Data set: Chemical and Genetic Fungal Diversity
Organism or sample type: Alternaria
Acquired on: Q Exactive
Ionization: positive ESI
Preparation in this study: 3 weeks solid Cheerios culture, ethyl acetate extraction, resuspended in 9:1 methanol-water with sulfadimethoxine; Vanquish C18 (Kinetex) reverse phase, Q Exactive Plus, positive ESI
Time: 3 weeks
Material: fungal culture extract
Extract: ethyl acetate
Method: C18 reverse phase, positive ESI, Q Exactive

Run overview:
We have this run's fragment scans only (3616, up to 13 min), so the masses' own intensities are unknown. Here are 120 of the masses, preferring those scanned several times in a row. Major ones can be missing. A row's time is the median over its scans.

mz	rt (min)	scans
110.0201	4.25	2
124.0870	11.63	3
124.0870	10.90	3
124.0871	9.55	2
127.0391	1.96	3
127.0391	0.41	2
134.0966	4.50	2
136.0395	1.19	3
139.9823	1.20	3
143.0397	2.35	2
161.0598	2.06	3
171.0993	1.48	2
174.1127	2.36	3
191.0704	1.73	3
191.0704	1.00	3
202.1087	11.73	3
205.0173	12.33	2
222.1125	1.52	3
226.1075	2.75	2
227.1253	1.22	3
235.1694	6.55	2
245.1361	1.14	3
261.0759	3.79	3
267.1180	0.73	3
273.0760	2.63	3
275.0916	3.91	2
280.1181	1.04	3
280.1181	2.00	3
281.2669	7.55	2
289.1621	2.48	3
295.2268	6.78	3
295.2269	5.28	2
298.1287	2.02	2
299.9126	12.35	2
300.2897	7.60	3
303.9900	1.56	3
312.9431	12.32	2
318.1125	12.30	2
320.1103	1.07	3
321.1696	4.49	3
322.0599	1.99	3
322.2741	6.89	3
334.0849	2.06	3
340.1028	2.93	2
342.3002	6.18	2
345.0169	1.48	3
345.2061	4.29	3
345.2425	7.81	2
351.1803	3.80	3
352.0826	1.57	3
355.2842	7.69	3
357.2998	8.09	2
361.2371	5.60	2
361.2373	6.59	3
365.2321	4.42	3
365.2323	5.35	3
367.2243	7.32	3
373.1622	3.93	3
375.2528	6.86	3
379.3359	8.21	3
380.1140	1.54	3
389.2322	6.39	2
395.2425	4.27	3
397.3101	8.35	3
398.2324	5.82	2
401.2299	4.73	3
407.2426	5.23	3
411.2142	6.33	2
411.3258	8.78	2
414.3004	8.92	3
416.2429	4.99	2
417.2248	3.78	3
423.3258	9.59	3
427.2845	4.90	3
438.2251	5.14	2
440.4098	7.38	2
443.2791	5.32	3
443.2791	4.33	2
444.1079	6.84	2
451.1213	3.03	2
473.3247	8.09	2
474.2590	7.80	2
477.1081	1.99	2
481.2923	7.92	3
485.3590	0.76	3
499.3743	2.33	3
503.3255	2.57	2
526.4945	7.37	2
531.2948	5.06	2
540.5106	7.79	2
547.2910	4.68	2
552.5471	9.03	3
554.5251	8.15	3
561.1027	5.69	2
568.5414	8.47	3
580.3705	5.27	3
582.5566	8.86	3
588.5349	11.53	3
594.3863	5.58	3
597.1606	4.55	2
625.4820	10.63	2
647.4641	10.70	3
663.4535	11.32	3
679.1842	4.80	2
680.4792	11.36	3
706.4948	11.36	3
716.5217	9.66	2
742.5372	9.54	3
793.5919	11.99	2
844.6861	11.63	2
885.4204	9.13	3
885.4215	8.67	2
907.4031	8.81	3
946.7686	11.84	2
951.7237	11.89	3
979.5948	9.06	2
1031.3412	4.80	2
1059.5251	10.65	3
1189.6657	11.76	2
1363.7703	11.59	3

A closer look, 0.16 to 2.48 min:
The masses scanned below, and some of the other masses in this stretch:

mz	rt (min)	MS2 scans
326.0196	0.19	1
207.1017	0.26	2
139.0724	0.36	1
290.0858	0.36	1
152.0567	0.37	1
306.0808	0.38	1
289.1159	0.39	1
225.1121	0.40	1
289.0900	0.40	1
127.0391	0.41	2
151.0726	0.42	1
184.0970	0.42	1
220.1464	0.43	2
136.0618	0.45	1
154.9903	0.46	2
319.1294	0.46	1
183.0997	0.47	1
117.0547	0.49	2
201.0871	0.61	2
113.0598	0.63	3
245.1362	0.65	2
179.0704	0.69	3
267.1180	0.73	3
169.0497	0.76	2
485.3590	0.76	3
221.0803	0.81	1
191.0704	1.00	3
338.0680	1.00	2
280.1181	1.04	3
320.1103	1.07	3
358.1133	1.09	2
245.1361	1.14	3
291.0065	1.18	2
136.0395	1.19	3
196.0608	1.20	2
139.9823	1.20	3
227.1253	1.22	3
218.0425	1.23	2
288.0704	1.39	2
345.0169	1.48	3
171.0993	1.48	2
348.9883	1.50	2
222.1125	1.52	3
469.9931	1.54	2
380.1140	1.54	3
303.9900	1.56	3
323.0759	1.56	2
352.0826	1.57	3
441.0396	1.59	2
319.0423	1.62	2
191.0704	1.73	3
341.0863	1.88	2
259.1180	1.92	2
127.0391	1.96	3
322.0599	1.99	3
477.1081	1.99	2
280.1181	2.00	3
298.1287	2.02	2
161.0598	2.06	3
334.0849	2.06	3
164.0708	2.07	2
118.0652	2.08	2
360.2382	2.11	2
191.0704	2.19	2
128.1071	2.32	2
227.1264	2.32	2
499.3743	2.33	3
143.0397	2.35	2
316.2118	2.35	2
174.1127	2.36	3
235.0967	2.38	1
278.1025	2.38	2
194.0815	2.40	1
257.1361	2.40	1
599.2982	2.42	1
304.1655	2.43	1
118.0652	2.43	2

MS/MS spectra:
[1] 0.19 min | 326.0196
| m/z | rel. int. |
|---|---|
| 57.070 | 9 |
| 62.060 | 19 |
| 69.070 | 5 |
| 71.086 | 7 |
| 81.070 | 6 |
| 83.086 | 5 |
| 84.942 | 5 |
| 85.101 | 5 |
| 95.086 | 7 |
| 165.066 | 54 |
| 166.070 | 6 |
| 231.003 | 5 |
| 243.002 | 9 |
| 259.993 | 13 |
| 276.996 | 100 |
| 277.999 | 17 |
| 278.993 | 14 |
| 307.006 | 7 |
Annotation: Fragments with one fitting formula: 95.086 C7H11+, 85.101 C6H13+, 83.086 C6H11+, 81.070 C6H9+, 71.086 C5H11+, 69.070 C5H9+, 62.060 C2H8NO+, 57.070 C4H9+. No formula scored well. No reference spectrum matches.

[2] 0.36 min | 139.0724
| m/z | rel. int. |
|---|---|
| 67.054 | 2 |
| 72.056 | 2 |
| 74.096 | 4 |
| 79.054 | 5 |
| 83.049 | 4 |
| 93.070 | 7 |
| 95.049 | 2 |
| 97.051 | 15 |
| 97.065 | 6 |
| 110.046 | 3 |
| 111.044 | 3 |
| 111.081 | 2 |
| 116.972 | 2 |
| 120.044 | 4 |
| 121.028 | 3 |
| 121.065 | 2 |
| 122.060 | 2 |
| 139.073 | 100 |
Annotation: Ion formula C4H7N6+; adduct and structure open. A better scan would help confirm this.

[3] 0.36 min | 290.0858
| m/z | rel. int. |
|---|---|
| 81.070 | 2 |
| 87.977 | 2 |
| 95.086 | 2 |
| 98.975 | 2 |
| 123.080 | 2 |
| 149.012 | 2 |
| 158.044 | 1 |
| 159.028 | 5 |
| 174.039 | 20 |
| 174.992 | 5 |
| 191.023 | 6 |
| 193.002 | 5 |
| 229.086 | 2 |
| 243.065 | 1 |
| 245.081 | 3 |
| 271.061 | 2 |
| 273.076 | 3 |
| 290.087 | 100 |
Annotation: Reads as metal adduct ion.

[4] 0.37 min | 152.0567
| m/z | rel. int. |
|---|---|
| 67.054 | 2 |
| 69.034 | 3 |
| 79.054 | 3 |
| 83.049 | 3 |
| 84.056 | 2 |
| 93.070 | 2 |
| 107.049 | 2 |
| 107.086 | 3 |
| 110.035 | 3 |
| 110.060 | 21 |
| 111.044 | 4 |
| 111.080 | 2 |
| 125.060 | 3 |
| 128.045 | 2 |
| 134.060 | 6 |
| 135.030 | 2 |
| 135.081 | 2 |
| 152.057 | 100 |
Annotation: Best ion formula, uncertain: C5H6N5O+.

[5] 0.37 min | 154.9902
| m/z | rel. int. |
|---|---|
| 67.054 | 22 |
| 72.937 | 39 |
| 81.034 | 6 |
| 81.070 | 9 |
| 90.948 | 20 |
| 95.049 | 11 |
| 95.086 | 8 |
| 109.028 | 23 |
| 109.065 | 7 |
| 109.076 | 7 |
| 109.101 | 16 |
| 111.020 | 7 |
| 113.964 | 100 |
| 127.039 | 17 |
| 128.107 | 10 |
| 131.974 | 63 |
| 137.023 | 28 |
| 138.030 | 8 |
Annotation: Probably not a sample metabolite as such: iron adduct ion, FeC4H7N2O+.

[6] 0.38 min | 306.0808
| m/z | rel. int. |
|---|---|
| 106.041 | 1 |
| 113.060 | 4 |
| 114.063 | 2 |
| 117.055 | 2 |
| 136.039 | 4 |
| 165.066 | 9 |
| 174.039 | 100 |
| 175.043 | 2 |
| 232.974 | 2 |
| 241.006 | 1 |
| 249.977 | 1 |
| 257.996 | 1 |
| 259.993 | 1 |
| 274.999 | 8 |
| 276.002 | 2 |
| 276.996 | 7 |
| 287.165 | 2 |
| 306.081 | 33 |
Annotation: Likely Guanosine, Nc1nc2c(ncn2C2OC(CO)C(O)C2O)c(=O)[nH]1 or a close isomer (C10H13N5O5, [M+Na]+).
Annotated peaks: 306.081: C10H13N5NaO5+ precursor | 174.039: C5H5N5NaO+ (loss of C5H8O4) | 165.066: C8H9N2O2+ (loss of C2H4N3NaO3)
Possible structures for C10H13N5O5 [M+Na]+ (probability): Guanosine, Nc1nc2c(ncn2C2OC(CO)C(O)C2O)c(=O)[nH]1 (0.38) | other (0.62)

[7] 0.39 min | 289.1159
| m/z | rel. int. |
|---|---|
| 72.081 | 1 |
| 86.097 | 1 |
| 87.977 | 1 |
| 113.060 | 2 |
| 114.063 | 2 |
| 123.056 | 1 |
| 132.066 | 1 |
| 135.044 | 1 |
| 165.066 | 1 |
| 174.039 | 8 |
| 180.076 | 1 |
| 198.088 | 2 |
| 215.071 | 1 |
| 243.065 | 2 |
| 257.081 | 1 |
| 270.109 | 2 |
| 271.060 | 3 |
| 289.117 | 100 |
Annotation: Best ion formula, uncertain: C13H18N2NaO4+.

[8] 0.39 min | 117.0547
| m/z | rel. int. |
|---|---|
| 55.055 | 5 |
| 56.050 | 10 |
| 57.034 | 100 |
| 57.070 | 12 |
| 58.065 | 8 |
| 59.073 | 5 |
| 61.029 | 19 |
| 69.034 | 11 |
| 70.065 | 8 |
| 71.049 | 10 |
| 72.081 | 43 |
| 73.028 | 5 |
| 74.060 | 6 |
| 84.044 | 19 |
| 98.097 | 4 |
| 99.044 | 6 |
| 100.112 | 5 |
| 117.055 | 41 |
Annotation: Ion C5H9O3+, likely [M+H]+ of C5H8O3; structure open.
Annotated peaks: 117.055: C5H9O3+ precursor | 99.044: C5H7O2+ (loss of H2O) | 73.028: C3H5O2+ (loss of C2H4O) | 71.049: C4H7O+ (loss of CH2O2) | 69.034: C4H5O+ (loss of CH4O2) | 61.029: C2H5O2+ (loss of C3H4O) | 57.034: C3H5O+ (loss of C2H4O2) | 55.055: C4H7+ (loss of CH2O3)

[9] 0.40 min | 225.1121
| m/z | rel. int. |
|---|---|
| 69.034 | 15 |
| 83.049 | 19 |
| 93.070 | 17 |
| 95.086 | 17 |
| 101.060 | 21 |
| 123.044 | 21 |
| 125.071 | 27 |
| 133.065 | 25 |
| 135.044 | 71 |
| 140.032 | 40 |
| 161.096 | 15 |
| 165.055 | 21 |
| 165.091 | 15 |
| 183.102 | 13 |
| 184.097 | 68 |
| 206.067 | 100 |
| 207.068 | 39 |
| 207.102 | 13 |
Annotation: Ion C12H17O4+, likely [M+H]+ of C12H16O4; structure open.
Annotated peaks: 207.102: C12H15O3+ (loss of H2O) | 183.102: C10H15O3+ (loss of C2H2O) | 165.091: C10H13O2+ (loss of C2H4O2) | 165.055: C9H9O3+ (loss of C3H8O) | 161.096: C11H13O+ (loss of CH2O2 + H2O) | 135.044: C8H7O2+ (loss of C4H10O2) | 133.065: C9H9O+ (loss of C3H8O3) | 123.044: C7H7O2+ (loss of C5H10O2) | 101.060: C5H9O2+ (loss of C7H8O2) | 95.086: C7H11+ (loss of C5H6O4) | 93.070: C7H9+ (loss of C5H8O4) | 83.049: C5H7O+ (loss of C7H10O3) | 69.034: C4H5O+ (loss of C8H12O3)

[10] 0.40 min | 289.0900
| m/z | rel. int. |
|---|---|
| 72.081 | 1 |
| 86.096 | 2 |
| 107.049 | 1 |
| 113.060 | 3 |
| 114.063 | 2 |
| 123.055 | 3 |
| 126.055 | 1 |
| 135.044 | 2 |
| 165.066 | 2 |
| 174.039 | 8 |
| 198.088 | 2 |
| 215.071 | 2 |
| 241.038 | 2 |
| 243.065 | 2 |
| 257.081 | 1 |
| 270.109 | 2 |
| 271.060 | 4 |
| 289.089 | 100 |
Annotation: Best ion formula, uncertain: C15H14NO5+. The selected precursor is its M+1 isotope peak.

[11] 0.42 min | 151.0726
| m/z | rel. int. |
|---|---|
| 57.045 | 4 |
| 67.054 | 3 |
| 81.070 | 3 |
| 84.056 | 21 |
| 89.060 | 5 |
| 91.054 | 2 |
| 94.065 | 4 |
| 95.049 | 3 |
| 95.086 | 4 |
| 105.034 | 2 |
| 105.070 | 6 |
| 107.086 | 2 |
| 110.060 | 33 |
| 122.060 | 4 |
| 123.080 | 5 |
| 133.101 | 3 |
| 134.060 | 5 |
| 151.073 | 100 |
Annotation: Fragments with one fitting formula: 122.060 C7H8NO+, 110.060 C6H8NO+, 95.086 C7H11+, 95.049 C6H7O+, 94.065 C6H8N+, 89.060 C4H9O2+, 84.056 C3H6N3+, 81.070 C6H9+, 67.054 C5H7+, 57.045 C2H5N2+. No formula scored well. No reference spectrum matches.

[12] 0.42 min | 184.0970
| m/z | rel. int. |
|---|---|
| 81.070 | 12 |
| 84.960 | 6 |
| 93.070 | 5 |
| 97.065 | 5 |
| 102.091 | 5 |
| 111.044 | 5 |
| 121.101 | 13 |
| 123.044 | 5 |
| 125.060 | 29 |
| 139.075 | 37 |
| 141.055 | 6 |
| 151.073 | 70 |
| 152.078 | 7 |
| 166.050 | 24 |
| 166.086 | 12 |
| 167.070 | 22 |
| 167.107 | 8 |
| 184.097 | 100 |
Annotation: Ion formula C9H14NO3+; adduct and structure open.

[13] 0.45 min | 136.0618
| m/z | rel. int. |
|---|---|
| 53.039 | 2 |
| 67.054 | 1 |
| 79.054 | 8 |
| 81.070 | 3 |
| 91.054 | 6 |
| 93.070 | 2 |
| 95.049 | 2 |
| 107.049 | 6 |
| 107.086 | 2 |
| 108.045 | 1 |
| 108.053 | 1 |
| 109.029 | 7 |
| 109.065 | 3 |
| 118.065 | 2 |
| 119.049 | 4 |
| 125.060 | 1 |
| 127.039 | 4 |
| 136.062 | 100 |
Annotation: Best ion formula, uncertain: C5H6N5+.

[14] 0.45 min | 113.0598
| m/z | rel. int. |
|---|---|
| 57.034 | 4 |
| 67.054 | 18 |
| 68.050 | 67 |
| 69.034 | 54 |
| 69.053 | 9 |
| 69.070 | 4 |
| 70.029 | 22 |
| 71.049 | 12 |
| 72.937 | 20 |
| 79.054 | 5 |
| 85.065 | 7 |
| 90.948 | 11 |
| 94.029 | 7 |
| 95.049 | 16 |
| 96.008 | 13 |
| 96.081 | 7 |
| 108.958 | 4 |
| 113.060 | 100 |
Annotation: Ion formula C6H9O2+; adduct and structure open.

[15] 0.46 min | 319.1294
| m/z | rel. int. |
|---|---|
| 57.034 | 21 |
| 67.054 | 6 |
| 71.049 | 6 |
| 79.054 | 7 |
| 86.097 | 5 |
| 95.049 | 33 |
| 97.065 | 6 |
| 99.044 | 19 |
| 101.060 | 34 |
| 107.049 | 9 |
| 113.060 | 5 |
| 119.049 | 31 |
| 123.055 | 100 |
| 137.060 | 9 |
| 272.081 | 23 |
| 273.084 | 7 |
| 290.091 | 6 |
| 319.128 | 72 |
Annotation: Fragments with one fitting formula: 137.060 C8H9O2+, 123.055 C6H7N2O+, 113.060 C6H9O2+, 107.049 C7H7O+, 101.060 C5H9O2+, 99.044 C5H7O2+, 97.065 C6H9O+, 95.049 C6H7O+, 86.097 C5H12N+, 79.054 C6H7+, 71.049 C4H7O+, 67.054 C5H7+, 57.034 C3H5O+. Formula candidates: C16H19N2O5+, score 0.25. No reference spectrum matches.

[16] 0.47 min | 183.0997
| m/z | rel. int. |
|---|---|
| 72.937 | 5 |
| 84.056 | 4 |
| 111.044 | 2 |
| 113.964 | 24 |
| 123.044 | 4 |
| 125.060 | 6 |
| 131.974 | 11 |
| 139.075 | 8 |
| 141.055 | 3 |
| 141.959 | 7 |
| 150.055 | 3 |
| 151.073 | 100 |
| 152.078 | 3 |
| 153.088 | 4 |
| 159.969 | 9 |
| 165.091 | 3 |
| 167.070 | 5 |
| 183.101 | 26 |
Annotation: Precursor loses CH4O to 151.073. Fragments with one fitting formula: 125.060 C7H9O2+. No formula scored well. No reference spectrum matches.

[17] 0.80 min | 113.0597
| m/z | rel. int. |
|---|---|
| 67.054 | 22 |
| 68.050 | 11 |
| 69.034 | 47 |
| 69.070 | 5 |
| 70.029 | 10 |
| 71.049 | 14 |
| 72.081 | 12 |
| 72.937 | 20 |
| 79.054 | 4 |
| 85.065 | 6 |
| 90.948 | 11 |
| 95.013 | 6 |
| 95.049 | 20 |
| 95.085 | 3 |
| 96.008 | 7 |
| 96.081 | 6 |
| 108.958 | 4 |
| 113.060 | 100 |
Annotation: Ion formula C6H9O2+; adduct and structure open.
Annotated peaks: 113.060: C6H9O2+ precursor | 95.049: C6H7O+ (loss of H2O) | 85.065: C5H9O+ (loss of CO) | 71.049: C4H7O+ (loss of C2H2O) | 69.070: C5H9+ (loss of CO2) | 69.034: C4H5O+ (loss of C2H4O) | 67.054: C5H7+ (loss of CH2O2)
Possible structures for C6H10O3 [M+H-H2O]+ (probability): (Hydroxyethyl)methacrylate, C=C(C)C(=O)OCCO (0.14) | other (0.86)

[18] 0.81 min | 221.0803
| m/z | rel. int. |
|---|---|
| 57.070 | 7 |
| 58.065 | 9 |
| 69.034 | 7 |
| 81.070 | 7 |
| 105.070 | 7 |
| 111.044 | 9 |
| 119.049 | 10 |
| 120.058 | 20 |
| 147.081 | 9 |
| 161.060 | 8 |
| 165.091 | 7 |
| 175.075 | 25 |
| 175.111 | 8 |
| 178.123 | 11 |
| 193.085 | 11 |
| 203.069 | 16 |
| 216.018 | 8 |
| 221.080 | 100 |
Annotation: Ion formula C12H13O4+; adduct and structure open.
Annotated peaks: 221.080: C12H13O4+ precursor | 203.069: C12H11O3+ (loss of H2O) | 193.085: C11H13O3+ (loss of CO) | 175.075: C11H11O2+ (loss of CH2O2) | 165.091: C10H13O2+ (loss of C2O2) | 161.060: C10H9O2+ (loss of C2H4O2) | 147.081: C10H11O+ (loss of C2H2O3) | 120.058: C8H8O+• | 119.049: C8H7O+ (loss of C4H6O3) | 111.044: C6H7O2+ (loss of C6H6O2) | 105.070: C8H9+ (loss of C4H4O4) | 81.070: C6H9+ (loss of C6H4O4) | 69.034: C4H5O+ (loss of C8H8O3) | 57.070: C4H9+ (loss of C8H4O4)

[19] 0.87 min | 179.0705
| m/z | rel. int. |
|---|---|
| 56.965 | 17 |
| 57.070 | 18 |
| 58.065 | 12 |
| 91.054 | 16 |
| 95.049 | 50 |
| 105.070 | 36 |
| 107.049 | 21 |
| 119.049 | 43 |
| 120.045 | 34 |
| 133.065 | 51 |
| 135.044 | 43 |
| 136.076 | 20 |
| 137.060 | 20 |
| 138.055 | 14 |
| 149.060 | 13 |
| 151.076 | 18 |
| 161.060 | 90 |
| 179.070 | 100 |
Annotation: Ion formula C10H11O3+; adduct and structure open.
Annotated peaks: 179.070: C10H11O3+ precursor | 161.060: C10H9O2+ (loss of H2O) | 151.076: C9H11O2+ (loss of CO) | 149.060: C9H9O2+ (loss of CH2O) | 137.060: C8H9O2+ (loss of C2H2O) | 135.044: C8H7O2+ (loss of C2H4O) | 133.065: C9H9O+ (loss of CH2O2) | 119.049: C8H7O+ (loss of C2H4O2) | 107.049: C7H7O+ (loss of C3H4O2) | 105.070: C8H9+ (loss of C2H2O3) | 95.049: C6H7O+ (loss of C4H4O2) | 91.054: C7H7+ (loss of C3H4O3)

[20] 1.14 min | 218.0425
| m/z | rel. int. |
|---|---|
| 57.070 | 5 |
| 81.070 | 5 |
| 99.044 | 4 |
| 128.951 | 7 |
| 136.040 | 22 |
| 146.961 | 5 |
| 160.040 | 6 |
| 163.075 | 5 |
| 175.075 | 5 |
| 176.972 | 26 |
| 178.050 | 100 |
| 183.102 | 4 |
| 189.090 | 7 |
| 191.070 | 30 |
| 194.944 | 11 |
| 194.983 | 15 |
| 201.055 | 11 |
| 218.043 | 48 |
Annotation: Ion C9H9NNaO4+, likely [M+Na]+ of C9H9NO4; structure open.
Annotated peaks: 218.043: C9H9NNaO4+ precursor | 178.050: C9H8NO3+ (loss of HNaO) | 160.040: C9H6NO2+ | 136.040: C7H6NO2+ (loss of C2H3NaO2) | 99.044: C5H7O2+ (loss of C4H2NNaO2) | 81.070: C6H9+ (loss of C3NNaO4)
Possible structures for C9H9NO4 [M+Na]+ (probability): N-Acetyl Mesalazine, CC(=O)Nc1ccc(O)c(C(=O)O)c1 (0.21) | 4-acetamidosalicylic acid, CC(=O)Nc1ccc(C(=O)O)c(O)c1 (0.05) | 3-Acetamido-4-hydroxybenzoic acid, CC(=O)Nc1cc(C(=O)O)ccc1O (0.04) | 4-acetamido-3-hydroxybenzoic acid, CC(=O)Nc1ccc(C(=O)O)cc1O (0.03) | other (0.67)

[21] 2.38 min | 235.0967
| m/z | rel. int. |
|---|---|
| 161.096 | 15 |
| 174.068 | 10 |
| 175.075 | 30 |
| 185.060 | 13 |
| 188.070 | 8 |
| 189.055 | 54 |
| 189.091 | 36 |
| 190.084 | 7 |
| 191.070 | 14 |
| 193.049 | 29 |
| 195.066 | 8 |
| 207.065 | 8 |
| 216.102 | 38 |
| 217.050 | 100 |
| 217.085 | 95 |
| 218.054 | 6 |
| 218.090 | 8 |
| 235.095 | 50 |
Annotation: Ion C13H15O4+, likely [M+H]+ of C13H14O4; structure open.
Annotated peaks: 235.095: C13H15O4+ precursor | 217.085: C13H13O3+ (loss of H2O) | 207.065: C11H11O4+ (loss of C2H4) | 195.066: C10H11O4+ (loss of C3H4) | 193.049: C10H9O4+ (loss of C3H6) | 191.070: C11H11O3+ (loss of C2H4O) | 189.091: C12H13O2+ (loss of CH2O2) | 189.055: C11H9O3+ (loss of C2H6O) | 185.060: C12H9O2+ | 175.075: C11H11O2+ (loss of C2H4O2) | 161.096: C11H13O+ (loss of C2H2O3)

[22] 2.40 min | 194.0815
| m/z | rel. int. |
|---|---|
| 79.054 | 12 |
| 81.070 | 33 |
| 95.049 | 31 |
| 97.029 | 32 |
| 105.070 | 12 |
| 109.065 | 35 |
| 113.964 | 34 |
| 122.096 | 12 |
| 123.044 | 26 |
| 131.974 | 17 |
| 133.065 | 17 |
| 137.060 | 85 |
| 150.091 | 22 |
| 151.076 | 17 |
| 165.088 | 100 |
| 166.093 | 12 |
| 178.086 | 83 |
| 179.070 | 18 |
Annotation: Ion formula C10H12NO3+; adduct and structure open. A better scan would help confirm this.
Annotated peaks: 151.076: C9H11O2+ (loss of HNCO) | 150.091: C9H12NO+ (loss of CO2) | 137.060: C8H9O2+ (loss of C2H3NO) | 133.065: C9H9O+ (loss of CH3NO2) | 123.044: C7H7O2+ (loss of C3H5NO) | 122.096: C8H12N+ (loss of C2O3) | 109.065: C7H9O+ (loss of C3H3NO2) | 105.070: C8H9+ (loss of C2H3NO3) | 97.029: C5H5O2+ (loss of C5H7NO) | 95.049: C6H7O+ (loss of C4H5NO2) | 81.070: C6H9+ (loss of C4H3NO3) | 79.054: C6H7+ (loss of C4H5NO3)

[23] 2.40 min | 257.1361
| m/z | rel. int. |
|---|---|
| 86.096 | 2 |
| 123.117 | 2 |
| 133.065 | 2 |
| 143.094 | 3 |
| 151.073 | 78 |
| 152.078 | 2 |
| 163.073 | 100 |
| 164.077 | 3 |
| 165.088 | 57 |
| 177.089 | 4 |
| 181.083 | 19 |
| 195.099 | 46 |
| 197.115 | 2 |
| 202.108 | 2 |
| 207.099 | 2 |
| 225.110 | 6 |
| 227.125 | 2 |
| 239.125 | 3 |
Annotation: Best ion formula, uncertain: C9H17N6O3+.
Annotated peaks: 225.110: C8H13N6O2+ (loss of CH4O) | 195.099: C7H11N6O+ (loss of C2H6O2) | 181.083: C6H9N6O+ (loss of C3H8O2) | 177.089: C7H9N6+ | 165.088: C6H9N6+ (loss of C3H8O3) | 163.073: C6H7N6+
Possible structures for C9H16N6O3 [M+H]+ (probability): COCNc1nc(NCC=O)nc(NCOC)n1 (0.11) | N-[4,6-bis(methoxymethylamino)-1,3,5-triazin-2-yl]acetamide, COCNc1nc(NCOC)nc(NC(C)=O)n1 (0.05) | other (0.84)

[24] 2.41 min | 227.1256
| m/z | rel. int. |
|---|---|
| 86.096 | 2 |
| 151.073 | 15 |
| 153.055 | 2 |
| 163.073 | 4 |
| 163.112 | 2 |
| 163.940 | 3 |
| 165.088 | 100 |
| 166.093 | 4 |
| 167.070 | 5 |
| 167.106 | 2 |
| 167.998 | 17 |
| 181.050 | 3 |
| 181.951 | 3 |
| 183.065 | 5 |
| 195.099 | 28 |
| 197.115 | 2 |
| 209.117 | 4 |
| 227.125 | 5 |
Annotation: Precursor loses CH4O to 195.099. No formula scored well. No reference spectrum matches.

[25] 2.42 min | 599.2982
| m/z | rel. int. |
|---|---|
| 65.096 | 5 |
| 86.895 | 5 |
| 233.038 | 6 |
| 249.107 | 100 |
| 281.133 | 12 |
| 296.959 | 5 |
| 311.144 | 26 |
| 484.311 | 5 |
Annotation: Ion C20H40N12NaO8+, likely [2M+Na]+ of C10H20N6O4; structure open. Likely class: Organooxygen compounds. This ion alone may not settle the call.
Annotated peaks: 484.311: C19H38N11O4+ (loss of CH2NNaO4) | 311.144: C10H20N6NaO4+ | 281.133: C9H18N6NaO3+ | 249.107: C8H14N6NaO2+

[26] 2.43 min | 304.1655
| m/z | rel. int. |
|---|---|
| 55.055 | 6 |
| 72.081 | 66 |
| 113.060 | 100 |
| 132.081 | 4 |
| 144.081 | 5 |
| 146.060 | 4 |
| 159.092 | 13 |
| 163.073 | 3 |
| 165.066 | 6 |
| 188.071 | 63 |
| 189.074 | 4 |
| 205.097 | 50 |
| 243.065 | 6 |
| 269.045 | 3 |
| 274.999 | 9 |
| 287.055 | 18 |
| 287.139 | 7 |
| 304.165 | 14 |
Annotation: Likely Val-trp, CC(C)C(N)C(=O)NC(Cc1c[nH]c2ccccc12)C(=O)O or a close isomer (C16H21N3O3, [M+H]+).
Annotated peaks: 304.165: C16H22N3O3+ precursor | 287.139: C16H19N2O3+ (loss of NH3) | 205.097: C11H13N2O2+ (loss of C5H9NO) | 188.071: C11H10NO2+ (loss of C5H12N2O) | 165.066: C8H9N2O2+ (loss of C8H13NO) | 159.092: C10H11N2+ (loss of C6H11NO3) | 146.060: C9H8NO+ (loss of C7H14N2O2) | 144.081: C10H10N+ (loss of C6H12N2O3) | 113.060: C6H9O2+ (loss of C10H13N3O) | 72.081: C4H10N+ | 55.055: C4H7+

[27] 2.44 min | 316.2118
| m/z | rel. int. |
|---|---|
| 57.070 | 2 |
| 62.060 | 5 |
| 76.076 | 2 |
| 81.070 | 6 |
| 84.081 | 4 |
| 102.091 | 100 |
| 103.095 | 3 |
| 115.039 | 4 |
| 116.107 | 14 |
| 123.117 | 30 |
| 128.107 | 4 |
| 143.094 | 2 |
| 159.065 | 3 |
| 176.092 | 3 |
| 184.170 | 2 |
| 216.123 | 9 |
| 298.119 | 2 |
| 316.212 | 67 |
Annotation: Tentatively COC(=O)CCC(=O)OCCN1C(C)(C)CC(O)CC1(C)C or a related isomer (C16H29NO5, [M+H]+). Likely class: Fatty Acyls.
Annotated peaks: 316.212: C16H30NO5+ precursor | 216.123: C10H18NO4+ (loss of C6H12O) | 128.107: C7H14NO+ (loss of C9H16O4) | 123.117: C9H15+ (loss of C7H15NO5) | 116.107: C6H14NO+ | 115.039: C5H7O3+ | 102.091: C5H12NO+ | 84.081: C5H10N+ | 81.070: C6H9+ | 62.060: C2H8NO+
Possible structures for C16H29NO5 [M+H]+ (probability): COC(=O)CCC(=O)OCCN1C(C)(C)CC(O)CC1(C)C (0.21) | C=C(CC(=O)OC)OOCCN1C(C)(C)CC(O)CC1(C)C (0.06) | COC(=O)CCC(=O)OCCN1C(C)(C)CCC(O)C1(C)C (0.05) | COC(=O)CCC(=O)OC1CC(C)(C)N(CCO)C(C)(C)C1 (in silico) (0.03) | other (0.65)

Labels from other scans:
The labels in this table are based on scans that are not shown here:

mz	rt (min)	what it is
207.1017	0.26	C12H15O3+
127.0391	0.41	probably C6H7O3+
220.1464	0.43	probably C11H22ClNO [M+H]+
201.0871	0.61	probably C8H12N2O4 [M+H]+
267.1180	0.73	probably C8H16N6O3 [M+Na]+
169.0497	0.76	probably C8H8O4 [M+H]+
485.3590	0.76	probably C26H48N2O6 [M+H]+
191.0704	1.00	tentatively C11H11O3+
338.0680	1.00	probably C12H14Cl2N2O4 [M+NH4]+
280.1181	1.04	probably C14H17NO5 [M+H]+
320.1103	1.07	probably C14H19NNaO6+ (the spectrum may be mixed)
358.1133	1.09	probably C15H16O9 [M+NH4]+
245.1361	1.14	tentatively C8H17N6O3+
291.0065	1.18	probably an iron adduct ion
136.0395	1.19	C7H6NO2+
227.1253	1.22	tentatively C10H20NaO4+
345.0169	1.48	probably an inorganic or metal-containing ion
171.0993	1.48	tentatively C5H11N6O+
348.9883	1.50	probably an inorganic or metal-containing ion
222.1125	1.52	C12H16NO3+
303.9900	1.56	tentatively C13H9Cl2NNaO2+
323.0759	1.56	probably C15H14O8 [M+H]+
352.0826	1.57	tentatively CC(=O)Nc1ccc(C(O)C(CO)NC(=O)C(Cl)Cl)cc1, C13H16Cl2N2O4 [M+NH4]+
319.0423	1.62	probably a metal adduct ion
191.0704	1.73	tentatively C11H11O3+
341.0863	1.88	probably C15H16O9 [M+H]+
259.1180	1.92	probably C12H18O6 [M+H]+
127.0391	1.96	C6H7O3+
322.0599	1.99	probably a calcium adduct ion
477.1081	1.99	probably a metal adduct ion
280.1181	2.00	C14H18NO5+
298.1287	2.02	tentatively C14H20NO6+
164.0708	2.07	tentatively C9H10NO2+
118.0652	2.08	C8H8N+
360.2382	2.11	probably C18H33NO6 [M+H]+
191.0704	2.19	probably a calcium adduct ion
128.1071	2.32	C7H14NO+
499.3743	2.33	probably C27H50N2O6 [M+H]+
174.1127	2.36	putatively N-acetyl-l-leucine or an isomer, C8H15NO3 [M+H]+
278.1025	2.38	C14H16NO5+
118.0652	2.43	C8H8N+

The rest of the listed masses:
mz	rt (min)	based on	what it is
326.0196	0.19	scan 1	unassigned
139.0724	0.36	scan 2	probably C4H7N6+
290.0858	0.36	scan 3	probably a metal adduct ion
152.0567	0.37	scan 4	tentatively C5H6N5O+
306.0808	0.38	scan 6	likely Guanosine or an isomer, C10H13N5O5 [M+Na]+
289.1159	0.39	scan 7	tentatively C13H18N2NaO4+
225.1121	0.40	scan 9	probably C12H16O4 [M+H]+
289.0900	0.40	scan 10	perhaps an isotope peak of C15H14NO5+
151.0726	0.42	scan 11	unassigned
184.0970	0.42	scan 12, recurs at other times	probably C9H14NO3+ (perhaps background, or a peak's tail)
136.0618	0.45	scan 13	tentatively C5H6N5+
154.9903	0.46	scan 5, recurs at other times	probably an iron adduct ion (perhaps background, or a peak's tail)
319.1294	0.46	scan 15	unassigned
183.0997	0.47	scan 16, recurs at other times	unassigned (perhaps background, or a peak's tail)
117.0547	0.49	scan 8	probably C5H8O3 [M+H]+
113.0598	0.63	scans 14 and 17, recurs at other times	probably C6H9O2+ (perhaps background, or a peak's tail)
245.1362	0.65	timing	probably [M+H]+ of the molecule that gives 267.1180 (C8H16N6O3)
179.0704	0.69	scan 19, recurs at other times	C10H11O3+ (perhaps background, or a peak's tail)
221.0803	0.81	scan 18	C12H13O4+
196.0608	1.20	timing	probably [M+H]+ of the molecule that gives 218.0425 (C9H9NO4)
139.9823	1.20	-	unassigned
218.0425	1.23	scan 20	probably C9H9NO4 [M+Na]+
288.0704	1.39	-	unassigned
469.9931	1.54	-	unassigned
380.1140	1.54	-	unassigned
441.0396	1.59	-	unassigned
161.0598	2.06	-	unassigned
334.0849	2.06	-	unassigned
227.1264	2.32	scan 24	unassigned
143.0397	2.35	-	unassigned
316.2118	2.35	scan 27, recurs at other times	tentatively COC(=O)CCC(=O)OCCN1C(C)(C)CC(O)CC1(C)C or an isomer, C16H29NO5 [M+H]+, usually a lab contaminant (perhaps background, or a peak's tail)
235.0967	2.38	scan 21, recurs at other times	probably C13H14O4 [M+H]+ (perhaps background, or a peak's tail)
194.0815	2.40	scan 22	probably C10H12NO3+
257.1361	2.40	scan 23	tentatively C9H17N6O3+
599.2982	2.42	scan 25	probably C10H20N6O4 [2M+Na]+
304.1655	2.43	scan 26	likely Val-trp or an isomer, C16H21N3O3 [M+H]+

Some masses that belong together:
- At 0.73 min, 2 masses probably come from one molecule, C8H16N6O3: 267.1180 [M+Na]+ and 245.1362 [M+H]+.
- At 1.23 min, 2 masses probably come from one molecule, C9H9NO4: 218.0425 [M+Na]+ and 196.0608 [M+H]+.